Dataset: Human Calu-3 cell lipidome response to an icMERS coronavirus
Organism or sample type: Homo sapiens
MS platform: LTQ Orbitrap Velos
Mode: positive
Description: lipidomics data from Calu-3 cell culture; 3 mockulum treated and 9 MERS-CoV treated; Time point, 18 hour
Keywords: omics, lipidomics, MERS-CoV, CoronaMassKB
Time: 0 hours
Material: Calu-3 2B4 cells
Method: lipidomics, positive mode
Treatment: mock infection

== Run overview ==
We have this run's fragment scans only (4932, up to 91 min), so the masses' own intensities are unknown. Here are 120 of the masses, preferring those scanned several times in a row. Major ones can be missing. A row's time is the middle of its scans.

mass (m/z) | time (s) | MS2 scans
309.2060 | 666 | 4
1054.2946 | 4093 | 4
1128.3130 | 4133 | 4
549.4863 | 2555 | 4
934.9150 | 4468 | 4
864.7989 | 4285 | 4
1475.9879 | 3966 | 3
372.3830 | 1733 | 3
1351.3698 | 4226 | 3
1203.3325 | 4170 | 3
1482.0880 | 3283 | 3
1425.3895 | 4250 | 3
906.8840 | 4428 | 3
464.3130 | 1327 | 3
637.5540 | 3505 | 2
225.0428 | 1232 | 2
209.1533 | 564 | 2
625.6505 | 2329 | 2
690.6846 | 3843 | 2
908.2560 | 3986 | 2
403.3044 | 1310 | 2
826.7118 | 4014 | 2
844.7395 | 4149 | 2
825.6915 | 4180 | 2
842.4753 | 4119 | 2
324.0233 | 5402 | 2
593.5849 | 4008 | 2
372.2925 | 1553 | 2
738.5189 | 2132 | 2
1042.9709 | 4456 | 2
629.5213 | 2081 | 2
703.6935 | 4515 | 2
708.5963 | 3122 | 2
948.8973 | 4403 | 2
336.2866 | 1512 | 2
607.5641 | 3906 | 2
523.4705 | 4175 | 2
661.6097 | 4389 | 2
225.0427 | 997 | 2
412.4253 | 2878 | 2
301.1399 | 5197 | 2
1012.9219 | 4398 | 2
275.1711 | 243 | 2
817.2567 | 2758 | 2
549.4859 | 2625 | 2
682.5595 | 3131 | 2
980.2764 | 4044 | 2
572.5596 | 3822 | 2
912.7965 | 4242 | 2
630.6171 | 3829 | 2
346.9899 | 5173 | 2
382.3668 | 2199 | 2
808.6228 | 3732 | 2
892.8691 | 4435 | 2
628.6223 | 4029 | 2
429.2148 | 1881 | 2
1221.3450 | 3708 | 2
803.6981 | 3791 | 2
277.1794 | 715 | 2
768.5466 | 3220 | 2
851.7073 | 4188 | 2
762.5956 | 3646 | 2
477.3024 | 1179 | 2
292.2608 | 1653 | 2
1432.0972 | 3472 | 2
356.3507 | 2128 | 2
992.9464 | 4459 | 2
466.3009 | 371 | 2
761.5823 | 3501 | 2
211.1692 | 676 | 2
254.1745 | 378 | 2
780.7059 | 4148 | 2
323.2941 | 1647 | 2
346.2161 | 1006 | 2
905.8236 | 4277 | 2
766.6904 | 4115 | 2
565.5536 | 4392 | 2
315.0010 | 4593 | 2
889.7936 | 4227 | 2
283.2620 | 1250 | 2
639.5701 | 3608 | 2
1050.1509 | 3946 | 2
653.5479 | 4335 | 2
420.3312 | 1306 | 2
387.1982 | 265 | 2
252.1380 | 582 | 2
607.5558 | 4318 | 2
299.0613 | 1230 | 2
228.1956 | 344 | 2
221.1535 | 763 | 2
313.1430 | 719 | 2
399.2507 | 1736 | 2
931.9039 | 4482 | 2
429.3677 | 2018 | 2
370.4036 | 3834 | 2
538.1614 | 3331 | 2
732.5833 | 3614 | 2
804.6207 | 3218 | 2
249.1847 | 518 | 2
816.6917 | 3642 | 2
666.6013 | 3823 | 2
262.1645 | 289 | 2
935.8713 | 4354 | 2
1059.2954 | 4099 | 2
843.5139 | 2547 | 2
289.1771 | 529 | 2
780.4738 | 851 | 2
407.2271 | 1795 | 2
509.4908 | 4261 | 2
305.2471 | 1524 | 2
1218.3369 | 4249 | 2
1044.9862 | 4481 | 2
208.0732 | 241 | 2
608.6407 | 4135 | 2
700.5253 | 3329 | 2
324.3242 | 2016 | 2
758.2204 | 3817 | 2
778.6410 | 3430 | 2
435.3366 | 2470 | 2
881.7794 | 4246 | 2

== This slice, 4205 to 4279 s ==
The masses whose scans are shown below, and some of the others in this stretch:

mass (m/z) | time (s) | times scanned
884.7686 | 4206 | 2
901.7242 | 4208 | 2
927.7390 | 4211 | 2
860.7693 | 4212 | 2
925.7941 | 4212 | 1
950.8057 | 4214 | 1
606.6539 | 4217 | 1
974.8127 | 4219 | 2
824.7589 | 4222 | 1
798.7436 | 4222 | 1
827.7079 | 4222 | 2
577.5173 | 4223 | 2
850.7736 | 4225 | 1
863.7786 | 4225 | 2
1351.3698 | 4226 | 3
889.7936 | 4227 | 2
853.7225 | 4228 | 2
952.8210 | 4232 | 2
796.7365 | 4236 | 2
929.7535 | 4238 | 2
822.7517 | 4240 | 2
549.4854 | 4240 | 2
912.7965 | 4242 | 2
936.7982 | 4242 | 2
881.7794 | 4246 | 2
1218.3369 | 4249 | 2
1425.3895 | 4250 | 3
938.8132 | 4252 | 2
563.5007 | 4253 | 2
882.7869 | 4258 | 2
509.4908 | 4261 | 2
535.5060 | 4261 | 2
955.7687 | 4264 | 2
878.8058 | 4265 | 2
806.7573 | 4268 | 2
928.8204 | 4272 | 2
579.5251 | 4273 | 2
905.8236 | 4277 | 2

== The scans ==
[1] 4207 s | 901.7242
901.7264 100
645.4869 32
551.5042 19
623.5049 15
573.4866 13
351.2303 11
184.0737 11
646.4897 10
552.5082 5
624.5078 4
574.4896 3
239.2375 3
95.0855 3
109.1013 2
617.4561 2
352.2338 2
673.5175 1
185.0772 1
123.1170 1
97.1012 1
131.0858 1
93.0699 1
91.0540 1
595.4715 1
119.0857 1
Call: By mass alone: 109.1013 C8H13+, 95.0855 C7H11+. Formula: undetermined. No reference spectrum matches.

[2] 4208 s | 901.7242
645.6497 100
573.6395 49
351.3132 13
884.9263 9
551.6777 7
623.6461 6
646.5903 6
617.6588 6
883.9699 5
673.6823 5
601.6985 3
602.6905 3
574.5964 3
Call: Best ion formula, uncertain: C57H98NaO6+.
Fragment ions:
  m/z 673.6823 C44H90NaO2+
  m/z 645.6497 C42H86NaO2+
  m/z 617.6588 C43H85O+

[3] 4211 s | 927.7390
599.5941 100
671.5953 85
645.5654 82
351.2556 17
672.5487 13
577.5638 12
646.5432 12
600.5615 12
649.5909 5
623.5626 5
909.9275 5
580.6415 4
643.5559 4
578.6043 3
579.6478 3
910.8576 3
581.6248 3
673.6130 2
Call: Composition C59H100NaO6+; not identified further. A better scan would help confirm this.

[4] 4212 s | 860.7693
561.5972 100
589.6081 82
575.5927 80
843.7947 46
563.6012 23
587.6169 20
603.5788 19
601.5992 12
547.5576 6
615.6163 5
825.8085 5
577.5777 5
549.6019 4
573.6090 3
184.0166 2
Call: Best ion formula, uncertain: C54H102NO6+. A better scan would help confirm this.

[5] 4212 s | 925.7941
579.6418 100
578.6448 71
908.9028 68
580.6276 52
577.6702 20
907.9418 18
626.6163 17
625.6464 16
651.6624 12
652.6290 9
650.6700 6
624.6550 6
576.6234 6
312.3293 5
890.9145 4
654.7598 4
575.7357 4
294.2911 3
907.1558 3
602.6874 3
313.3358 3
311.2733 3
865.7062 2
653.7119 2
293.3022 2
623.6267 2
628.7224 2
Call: Best ion formula, uncertain: C58H105N2O6+. Another ion of the same compound would help confirm this.
Fragment ions:
  m/z 651.6624 C43H87O3+
  m/z 625.6464 C41H85O3+
  m/z 579.6418 C40H83O+

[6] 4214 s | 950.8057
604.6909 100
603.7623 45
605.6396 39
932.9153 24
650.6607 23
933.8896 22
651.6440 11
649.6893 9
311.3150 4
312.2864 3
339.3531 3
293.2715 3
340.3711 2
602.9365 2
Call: Best ion formula, uncertain: C61H106NO6+. What was isolated is the M+2 isotope of that ion.

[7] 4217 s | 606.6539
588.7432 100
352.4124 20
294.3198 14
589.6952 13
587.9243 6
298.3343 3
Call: Reads as inorganic or metal-containing ion. A better scan would help confirm this.

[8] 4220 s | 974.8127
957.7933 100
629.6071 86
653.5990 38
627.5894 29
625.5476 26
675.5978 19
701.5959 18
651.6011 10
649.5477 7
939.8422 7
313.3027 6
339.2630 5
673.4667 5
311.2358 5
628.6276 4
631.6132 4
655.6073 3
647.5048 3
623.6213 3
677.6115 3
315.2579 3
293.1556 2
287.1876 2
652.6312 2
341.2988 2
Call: Likely formula C63H104O6 ([M+NH4]+, ion C63H108NO6+). Likely class: Glycerolipids.
Fragment ions:
  m/z 957.7933 C63H105O6+ loss of NH3
  m/z 701.5959 C44H79NO5+•
  m/z 675.5978 C46H77NO2+•
  m/z 653.5990 C48H77+
  m/z 629.6071 C39H81O5+
  m/z 628.6276 C39H82NO4+
  m/z 311.2358 C22H31O+

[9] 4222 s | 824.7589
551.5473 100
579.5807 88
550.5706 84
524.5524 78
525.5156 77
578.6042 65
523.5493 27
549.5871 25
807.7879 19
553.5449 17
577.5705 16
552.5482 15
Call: Best ion formula, uncertain: C51H100NO6+. What was isolated is the M+2 isotope of that ion.

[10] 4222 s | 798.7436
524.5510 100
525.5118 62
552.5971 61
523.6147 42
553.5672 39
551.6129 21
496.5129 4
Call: Best ion formula, uncertain: C49H98NO6+. What was isolated is the M+2 isotope of that ion.

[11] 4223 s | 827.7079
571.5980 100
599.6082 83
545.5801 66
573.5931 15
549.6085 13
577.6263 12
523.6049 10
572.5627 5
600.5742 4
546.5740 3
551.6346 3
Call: Composition C51H96NaO6+; not identified further. A better scan would help confirm this.

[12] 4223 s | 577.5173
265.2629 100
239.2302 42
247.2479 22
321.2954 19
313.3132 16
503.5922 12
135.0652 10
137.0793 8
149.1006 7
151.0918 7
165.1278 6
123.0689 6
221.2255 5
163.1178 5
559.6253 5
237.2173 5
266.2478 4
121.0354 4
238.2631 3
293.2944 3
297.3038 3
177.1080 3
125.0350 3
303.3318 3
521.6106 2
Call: Composition C37H69O4+; not identified further. A better scan would help confirm this. Some main peaks are unassigned, so the spectrum may be mixed.

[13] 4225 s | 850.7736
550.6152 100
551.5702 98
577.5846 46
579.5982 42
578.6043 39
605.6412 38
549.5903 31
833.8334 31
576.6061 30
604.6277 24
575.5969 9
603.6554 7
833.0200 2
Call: Best ion formula, uncertain: C53H102NO6+. What was isolated is the M+2 isotope of that ion.

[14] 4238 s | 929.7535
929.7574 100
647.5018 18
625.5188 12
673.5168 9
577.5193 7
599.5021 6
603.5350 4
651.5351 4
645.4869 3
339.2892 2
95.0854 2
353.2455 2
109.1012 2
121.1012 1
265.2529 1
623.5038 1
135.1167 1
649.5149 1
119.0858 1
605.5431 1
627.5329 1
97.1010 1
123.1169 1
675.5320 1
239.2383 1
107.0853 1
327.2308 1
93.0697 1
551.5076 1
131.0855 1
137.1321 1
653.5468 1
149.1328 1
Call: Best ion formula, uncertain: C59H102NaO6+.
Fragment ions:
  m/z 929.7574 precursor
  m/z 673.5168 C43H70NaO4+
  m/z 649.5149 C41H70NaO4+
  m/z 645.4869 C41H66NaO4+
  m/z 353.2455 C22H34NaO2+
  m/z 265.2529 C18H33O+
  m/z 239.2383 C16H31O+
  m/z 135.1167 C10H15+
  m/z 123.1169 C9H15+
  m/z 121.1012 C9H13+
  m/z 119.0858 C9H11+
  m/z 109.1012 C8H13+
  m/z 97.1010 C7H13+
  m/z 95.0854 C7H11+

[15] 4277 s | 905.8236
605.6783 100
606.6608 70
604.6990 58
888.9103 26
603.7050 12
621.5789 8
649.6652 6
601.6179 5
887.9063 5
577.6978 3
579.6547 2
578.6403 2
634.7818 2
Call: Best ion formula, uncertain: C56H109N2O6+. Another ion of the same compound would help confirm this.

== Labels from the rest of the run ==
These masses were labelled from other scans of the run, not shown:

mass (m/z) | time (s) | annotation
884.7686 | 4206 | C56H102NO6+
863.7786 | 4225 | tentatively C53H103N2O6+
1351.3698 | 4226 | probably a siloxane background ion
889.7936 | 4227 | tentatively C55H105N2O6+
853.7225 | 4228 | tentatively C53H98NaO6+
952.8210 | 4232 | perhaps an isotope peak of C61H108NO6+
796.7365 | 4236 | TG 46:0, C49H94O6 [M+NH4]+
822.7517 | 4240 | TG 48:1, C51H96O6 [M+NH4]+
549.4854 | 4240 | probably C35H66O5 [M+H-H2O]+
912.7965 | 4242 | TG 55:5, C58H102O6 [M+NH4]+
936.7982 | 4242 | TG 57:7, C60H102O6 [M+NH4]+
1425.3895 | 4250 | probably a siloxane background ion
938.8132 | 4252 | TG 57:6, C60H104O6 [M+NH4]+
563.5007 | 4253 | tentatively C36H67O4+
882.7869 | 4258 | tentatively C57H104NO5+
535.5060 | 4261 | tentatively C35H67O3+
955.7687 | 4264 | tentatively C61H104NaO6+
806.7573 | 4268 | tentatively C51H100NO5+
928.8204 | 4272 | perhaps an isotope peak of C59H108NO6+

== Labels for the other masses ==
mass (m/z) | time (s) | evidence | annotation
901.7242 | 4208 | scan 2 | tentatively C57H98NaO6+
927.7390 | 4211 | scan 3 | probably C59H100NaO6+
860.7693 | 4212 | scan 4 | tentatively C54H102NO6+
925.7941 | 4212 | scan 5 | tentatively C58H105N2O6+
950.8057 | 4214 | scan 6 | perhaps an isotope peak of C61H106NO6+
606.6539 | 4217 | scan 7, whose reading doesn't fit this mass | unknown
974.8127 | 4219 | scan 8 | probably C63H104O6 [M+NH4]+
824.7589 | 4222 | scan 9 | perhaps an isotope peak of C51H100NO6+
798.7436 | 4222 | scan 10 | perhaps an isotope peak of C49H98NO6+
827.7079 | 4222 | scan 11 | probably C51H96NaO6+
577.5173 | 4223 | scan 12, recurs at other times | probably C37H69O4+ (the spectrum may be mixed) (perhaps background, or a peak's tail)
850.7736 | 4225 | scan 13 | perhaps an isotope peak of C53H102NO6+
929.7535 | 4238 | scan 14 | tentatively C59H102NaO6+
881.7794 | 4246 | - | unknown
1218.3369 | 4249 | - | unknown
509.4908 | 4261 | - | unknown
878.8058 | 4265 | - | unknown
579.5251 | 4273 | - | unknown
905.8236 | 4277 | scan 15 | tentatively C56H109N2O6+